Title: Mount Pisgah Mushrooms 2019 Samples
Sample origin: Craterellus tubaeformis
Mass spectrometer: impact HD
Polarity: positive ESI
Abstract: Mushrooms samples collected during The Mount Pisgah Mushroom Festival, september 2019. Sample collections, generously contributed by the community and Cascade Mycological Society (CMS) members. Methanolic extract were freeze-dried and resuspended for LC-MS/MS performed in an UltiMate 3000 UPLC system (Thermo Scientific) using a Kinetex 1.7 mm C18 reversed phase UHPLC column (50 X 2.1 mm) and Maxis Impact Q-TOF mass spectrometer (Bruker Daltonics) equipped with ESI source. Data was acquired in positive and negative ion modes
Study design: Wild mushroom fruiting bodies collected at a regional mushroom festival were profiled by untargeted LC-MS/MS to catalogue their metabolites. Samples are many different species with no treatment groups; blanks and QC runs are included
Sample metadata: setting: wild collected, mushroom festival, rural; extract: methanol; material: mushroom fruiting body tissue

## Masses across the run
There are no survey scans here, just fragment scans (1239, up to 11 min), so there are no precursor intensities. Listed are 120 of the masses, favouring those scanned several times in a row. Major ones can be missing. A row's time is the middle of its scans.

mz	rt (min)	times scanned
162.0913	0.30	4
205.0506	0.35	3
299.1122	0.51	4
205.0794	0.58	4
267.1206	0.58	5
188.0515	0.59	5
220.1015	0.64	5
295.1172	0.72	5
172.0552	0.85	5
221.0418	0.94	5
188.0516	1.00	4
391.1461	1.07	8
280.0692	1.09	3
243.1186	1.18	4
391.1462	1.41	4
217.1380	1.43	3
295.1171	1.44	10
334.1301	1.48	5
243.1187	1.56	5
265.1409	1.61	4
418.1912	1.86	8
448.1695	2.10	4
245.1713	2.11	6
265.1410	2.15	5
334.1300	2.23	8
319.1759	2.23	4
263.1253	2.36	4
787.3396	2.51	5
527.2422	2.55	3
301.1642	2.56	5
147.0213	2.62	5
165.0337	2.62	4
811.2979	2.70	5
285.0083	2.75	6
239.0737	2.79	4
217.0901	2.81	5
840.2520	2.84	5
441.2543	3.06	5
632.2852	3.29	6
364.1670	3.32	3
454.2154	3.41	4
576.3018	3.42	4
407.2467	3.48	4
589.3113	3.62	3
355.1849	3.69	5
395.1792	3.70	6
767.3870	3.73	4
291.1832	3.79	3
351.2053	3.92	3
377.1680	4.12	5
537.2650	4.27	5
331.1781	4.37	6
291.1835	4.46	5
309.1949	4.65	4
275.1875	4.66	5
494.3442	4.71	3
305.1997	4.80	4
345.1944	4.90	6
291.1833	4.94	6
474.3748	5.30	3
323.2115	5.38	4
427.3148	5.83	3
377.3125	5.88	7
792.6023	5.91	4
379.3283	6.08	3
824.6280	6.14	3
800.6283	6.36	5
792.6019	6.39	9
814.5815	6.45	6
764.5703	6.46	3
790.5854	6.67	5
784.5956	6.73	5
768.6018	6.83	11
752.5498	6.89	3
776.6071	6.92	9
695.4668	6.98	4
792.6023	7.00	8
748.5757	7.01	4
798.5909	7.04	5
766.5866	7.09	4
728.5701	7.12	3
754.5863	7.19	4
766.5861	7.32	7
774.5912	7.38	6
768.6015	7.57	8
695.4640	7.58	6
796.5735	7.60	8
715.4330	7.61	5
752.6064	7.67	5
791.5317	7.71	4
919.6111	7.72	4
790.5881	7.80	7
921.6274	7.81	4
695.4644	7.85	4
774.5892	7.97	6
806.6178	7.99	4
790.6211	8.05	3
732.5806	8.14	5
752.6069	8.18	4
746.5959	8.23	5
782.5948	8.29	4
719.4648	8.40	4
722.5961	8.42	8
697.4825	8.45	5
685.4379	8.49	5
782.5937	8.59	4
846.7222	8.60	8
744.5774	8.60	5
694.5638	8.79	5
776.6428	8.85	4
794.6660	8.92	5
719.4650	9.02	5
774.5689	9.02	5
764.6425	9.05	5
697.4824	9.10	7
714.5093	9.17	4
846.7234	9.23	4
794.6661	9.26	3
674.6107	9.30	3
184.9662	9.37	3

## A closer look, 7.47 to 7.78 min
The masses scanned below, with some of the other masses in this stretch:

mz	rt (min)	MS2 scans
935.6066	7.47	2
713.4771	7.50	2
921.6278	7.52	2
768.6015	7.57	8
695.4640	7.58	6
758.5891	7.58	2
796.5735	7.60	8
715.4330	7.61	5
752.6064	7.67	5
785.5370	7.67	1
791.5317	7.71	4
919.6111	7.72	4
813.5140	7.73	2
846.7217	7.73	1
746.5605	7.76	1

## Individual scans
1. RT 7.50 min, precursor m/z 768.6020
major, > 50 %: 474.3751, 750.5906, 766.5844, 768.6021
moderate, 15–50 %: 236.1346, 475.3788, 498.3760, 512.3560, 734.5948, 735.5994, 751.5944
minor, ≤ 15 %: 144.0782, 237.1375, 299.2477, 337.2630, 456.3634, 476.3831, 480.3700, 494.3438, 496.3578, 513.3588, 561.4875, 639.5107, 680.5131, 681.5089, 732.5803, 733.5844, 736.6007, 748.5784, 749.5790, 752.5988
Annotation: Neutral losses: H2O to 750.5906, 2 H2O to 732.5803.

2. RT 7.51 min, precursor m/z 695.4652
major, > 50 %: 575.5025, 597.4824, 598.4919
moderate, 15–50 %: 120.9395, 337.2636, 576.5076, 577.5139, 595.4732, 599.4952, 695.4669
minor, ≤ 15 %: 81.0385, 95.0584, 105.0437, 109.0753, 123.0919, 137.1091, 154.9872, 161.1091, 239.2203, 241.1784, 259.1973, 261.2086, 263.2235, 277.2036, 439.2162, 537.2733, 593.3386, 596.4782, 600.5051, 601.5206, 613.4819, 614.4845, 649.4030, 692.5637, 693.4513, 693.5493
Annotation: Probably PA 34:2, C37H69O8P, as [M+Na]+.
Peak assignments: m/z 154.9872 C4H5NaO3P+; m/z 241.1784 C12H26NaO3+; m/z 575.5025 C35H68NaO4+; m/z 597.4824 C37H66NaO4+ (loss of H3PO4); m/z 598.4919 C37H67NaO4+•; m/z 613.4819 C37H66NaO5+ (loss of H3O3P); m/z 695.4669 precursor

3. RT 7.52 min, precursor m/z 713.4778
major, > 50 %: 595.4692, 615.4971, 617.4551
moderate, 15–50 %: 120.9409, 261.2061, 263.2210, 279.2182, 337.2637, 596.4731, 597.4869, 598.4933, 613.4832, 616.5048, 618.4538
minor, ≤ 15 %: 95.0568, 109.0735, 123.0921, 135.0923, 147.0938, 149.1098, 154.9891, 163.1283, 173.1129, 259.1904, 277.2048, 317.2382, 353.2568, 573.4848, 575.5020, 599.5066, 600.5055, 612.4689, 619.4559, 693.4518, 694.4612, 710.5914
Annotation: Neutral losses: H3PO4 to 615.4971. Low-mass fragments fit 123.0921 C7H11N2+.

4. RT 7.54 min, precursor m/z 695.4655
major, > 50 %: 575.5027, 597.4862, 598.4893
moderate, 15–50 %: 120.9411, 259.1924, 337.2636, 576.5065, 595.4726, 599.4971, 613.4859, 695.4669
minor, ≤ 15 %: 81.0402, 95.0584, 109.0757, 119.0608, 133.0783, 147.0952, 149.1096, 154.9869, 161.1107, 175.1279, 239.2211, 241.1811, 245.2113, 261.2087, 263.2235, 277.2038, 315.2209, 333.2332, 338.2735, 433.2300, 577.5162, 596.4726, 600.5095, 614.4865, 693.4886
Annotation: Probably PA 34:2, C37H69O8P, as [M+Na]+.
Peak assignments: m/z 154.9869 C4H5NaO3P+; m/z 241.1811 C14H25O3+; m/z 245.2113 C14H29O3+; m/z 575.5027 C35H68NaO4+; m/z 597.4862 C37H66NaO4+ (loss of H3PO4); m/z 614.4865 C37H67NaO5+•; m/z 695.4669 precursor

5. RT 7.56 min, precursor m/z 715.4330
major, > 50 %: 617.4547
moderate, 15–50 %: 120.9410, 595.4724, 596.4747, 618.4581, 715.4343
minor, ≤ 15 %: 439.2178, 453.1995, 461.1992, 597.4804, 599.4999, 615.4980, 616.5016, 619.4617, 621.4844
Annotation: Best ion formula, uncertain: C39H65NaO8P+.
Peak assignments: m/z 453.1995 C21H35NaO7P+; m/z 595.4724 C37H64NaO4+; m/z 596.4747 C37H65NaO4+•; m/z 617.4547 C39H62NaO4+ (loss of H3PO4); m/z 715.4343 precursor

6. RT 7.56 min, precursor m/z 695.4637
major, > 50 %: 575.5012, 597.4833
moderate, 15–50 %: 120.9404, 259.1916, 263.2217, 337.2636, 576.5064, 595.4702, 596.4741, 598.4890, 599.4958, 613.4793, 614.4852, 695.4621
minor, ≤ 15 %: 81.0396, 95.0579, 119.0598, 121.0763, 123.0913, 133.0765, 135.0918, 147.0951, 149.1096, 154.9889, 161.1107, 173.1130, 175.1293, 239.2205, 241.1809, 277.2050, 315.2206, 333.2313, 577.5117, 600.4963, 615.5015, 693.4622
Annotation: Probably PA 34:2, C37H69O8P, as [M+Na]+.
Peak assignments: m/z 154.9889 C6H4O3P+; m/z 241.1809 C14H25O3+; m/z 259.1916 C14H27O4+; m/z 263.2217 C14H31O4+; m/z 575.5012 C35H68NaO4+; m/z 597.4833 C37H66NaO4+ (loss of H3PO4); m/z 613.4793 C37H66NaO5+ (loss of H3O3P); m/z 695.4621 precursor

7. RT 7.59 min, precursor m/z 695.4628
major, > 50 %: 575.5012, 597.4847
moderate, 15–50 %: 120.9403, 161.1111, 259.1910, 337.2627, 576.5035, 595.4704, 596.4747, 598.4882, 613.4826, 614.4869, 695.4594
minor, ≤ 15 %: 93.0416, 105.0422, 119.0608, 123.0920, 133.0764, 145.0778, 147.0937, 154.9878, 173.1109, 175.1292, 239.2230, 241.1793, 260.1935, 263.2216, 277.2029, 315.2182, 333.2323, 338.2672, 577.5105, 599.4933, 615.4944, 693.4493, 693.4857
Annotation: Probably PA 34:2, C37H69O8P, as [M+Na]+.
Peak assignments: m/z 154.9878 C4H5NaO3P+; m/z 241.1793 C14H25O3+; m/z 259.1910 C14H27O4+; m/z 263.2216 C14H31O4+; m/z 315.2182 C17H31O5+; m/z 575.5012 C35H68NaO4+; m/z 597.4847 C37H66NaO4+ (loss of H3PO4); m/z 613.4826 C37H66NaO5+ (loss of H3O3P); m/z 615.4944 C37H68NaO5+ (loss of HPO3); m/z 695.4594 precursor

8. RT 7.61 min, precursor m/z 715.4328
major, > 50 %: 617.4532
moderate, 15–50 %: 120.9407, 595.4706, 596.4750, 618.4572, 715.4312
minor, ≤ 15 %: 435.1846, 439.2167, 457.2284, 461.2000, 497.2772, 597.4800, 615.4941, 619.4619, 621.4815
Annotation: Best ion formula, uncertain: C39H65NaO8P+.
Peak assignments: m/z 497.2772 C28H43NaO4P+; m/z 595.4706 C37H64NaO4+; m/z 596.4750 C37H65NaO4+•; m/z 617.4532 C39H62NaO4+ (loss of H3PO4); m/z 715.4312 precursor

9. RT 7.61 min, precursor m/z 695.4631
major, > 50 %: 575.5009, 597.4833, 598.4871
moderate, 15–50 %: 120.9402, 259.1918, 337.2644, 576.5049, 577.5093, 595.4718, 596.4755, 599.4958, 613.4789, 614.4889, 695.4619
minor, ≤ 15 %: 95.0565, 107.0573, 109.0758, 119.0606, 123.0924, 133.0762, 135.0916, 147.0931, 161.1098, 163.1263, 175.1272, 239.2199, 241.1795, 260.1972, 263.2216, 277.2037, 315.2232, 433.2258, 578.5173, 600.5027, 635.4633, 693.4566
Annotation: Ion C37H69NaO8P+, likely [M+Na]+ of C37H69O8P; structure open. Likely class: Glycerophospholipids.
Peak assignments: m/z 241.1795 C14H25O3+; m/z 259.1918 C14H27O4+; m/z 263.2216 C14H31O4+; m/z 575.5009 C35H68NaO4+; m/z 597.4833 C37H66NaO4+ (loss of H3PO4); m/z 613.4789 C37H66NaO5+ (loss of H3O3P); m/z 614.4889 C37H67NaO5+•

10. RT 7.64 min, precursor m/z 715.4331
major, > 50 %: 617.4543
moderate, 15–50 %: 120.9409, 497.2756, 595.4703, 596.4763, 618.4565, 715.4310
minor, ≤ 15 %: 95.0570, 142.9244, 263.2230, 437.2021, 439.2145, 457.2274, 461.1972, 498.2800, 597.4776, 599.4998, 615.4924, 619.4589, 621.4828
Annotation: Best ion formula, uncertain: C39H65NaO8P+.
Peak assignments: m/z 263.2230 C14H31O4+; m/z 595.4703 C37H64NaO4+; m/z 596.4763 C37H65NaO4+•; m/z 617.4543 C39H62NaO4+ (loss of H3PO4); m/z 715.4310 precursor

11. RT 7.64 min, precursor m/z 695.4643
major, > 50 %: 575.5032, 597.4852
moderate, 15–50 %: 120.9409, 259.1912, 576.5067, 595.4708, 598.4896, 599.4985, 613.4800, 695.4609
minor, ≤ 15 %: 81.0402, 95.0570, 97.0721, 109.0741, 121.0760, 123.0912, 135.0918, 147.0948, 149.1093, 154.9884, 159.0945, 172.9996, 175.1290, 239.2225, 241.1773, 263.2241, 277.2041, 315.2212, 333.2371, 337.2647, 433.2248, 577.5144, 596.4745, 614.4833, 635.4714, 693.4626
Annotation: Probably PA 34:2, C37H69O8P, as [M+Na]+.
Peak assignments: m/z 154.9884 C6H4O3P+; m/z 241.1773 C12H26NaO3+; m/z 259.1912 C14H27O4+; m/z 575.5032 C35H68NaO4+; m/z 597.4852 C37H66NaO4+ (loss of H3PO4); m/z 599.4985 C37H68NaO4+ (loss of HO4P); m/z 613.4800 C37H66NaO5+ (loss of H3O3P); m/z 695.4609 precursor

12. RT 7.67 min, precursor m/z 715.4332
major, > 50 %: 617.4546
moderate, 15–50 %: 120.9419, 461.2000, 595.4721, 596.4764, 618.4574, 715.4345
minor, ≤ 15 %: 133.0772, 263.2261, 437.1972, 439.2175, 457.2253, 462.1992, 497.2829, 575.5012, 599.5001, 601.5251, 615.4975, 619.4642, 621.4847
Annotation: Best ion formula, uncertain: C39H65NaO8P+.
Peak assignments: m/z 595.4721 C37H64NaO4+; m/z 596.4764 C37H65NaO4+•; m/z 617.4546 C39H62NaO4+ (loss of H3PO4); m/z 715.4345 precursor

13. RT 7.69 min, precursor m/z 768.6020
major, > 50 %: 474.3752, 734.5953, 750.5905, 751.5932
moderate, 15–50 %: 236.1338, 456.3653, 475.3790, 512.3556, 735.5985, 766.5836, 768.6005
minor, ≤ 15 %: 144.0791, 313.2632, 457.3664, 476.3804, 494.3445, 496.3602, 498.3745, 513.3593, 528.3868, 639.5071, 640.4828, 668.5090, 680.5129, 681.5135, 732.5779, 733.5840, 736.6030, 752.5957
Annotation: Neutral losses: H2O to 750.5905, 2 H2O to 732.5779.

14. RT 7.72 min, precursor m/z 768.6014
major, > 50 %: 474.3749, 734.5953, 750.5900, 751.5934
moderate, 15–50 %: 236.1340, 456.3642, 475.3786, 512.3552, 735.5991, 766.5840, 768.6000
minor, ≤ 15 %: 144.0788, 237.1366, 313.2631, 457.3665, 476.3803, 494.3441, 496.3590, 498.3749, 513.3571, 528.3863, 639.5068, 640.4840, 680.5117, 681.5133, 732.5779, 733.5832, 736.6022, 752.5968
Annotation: Neutral losses: H2O to 750.5900, 2 H2O to 732.5779.

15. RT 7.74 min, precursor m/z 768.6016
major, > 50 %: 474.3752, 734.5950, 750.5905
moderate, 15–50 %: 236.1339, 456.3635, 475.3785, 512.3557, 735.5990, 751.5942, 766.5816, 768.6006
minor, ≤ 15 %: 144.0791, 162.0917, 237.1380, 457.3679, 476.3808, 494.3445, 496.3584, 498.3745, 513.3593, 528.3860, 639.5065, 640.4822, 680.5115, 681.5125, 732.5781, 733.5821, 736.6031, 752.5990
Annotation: Neutral losses: H2O to 750.5905, 2 H2O to 732.5781.

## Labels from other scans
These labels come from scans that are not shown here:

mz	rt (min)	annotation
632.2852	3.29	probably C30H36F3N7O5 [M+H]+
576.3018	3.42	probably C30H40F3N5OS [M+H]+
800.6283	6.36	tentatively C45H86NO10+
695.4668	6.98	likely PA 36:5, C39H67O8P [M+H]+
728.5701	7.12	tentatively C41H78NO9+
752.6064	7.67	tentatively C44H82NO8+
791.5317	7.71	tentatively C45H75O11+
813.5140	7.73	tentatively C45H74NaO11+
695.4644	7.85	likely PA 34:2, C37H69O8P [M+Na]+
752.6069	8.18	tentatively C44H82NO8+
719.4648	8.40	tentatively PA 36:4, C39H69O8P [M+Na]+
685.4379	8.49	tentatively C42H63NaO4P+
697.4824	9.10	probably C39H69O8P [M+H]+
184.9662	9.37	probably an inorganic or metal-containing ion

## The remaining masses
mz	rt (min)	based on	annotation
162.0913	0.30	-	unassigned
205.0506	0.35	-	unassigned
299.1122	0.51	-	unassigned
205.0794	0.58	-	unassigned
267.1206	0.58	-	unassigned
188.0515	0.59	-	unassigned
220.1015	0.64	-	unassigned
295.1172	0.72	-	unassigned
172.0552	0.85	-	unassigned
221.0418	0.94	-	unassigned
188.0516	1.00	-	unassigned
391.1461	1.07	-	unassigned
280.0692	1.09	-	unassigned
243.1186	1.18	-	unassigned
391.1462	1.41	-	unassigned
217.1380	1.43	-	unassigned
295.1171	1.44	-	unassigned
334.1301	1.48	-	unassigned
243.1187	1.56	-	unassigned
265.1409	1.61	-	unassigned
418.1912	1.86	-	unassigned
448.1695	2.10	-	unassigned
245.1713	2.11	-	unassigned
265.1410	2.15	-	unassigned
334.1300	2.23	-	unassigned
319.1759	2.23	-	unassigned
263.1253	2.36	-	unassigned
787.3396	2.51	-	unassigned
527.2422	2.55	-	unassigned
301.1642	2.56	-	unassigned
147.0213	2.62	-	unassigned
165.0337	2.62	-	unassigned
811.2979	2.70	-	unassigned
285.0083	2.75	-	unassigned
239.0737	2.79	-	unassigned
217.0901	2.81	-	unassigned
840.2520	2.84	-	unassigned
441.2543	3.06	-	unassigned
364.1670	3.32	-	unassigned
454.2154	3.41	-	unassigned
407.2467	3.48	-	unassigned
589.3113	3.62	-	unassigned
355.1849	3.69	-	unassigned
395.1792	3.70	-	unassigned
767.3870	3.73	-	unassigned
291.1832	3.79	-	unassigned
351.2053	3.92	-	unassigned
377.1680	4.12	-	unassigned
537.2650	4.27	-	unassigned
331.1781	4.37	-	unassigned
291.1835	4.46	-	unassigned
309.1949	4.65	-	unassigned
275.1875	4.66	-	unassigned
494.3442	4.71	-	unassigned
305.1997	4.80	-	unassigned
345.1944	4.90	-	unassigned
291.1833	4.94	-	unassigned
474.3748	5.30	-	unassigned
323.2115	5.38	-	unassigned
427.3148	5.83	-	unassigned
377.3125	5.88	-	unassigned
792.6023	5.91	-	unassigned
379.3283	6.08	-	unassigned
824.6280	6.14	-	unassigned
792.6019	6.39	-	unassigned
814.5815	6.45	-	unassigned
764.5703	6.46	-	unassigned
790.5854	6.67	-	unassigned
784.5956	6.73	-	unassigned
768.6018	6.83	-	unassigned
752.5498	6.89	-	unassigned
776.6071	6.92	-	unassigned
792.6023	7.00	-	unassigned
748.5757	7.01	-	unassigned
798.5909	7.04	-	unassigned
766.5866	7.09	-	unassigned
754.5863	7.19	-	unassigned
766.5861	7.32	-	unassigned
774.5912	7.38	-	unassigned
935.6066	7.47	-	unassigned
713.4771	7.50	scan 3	unassigned
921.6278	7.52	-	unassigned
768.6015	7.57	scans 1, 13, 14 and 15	unassigned
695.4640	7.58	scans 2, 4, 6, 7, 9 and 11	likely PA 34:2, C37H69O8P [M+Na]+
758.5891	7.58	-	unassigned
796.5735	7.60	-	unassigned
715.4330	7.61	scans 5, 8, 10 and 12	tentatively C39H65NaO8P+
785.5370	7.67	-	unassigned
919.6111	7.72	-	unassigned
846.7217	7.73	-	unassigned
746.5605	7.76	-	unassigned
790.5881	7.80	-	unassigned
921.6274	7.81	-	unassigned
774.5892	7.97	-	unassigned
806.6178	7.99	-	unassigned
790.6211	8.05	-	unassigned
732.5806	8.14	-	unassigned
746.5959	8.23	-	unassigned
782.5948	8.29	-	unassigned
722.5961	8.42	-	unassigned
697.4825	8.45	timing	probably [M+H]+ of the molecule that gives 719.4648 (tentatively PA 36:4)
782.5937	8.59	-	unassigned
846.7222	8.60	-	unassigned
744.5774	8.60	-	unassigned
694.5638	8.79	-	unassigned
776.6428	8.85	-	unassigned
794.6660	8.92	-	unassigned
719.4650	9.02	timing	probably [M+Na]+ of the molecule that gives 697.4824 (C39H69O8P)
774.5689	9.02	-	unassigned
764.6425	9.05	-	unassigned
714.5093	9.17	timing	probably [M+NH4]+ of the molecule that gives 697.4824 (C39H69O8P)
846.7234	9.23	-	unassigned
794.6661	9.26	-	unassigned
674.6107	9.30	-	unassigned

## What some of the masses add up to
- At 8.40 min, 2 masses probably come from one molecule, tentatively PA 36:4 (C39H69O8P): 719.4648 [M+Na]+ and 697.4825 [M+H]+.
- At 9.10 min, 3 masses probably come from one molecule, C39H69O8P: 697.4824 [M+H]+, 719.4650 [M+Na]+ and 714.5093 [M+NH4]+.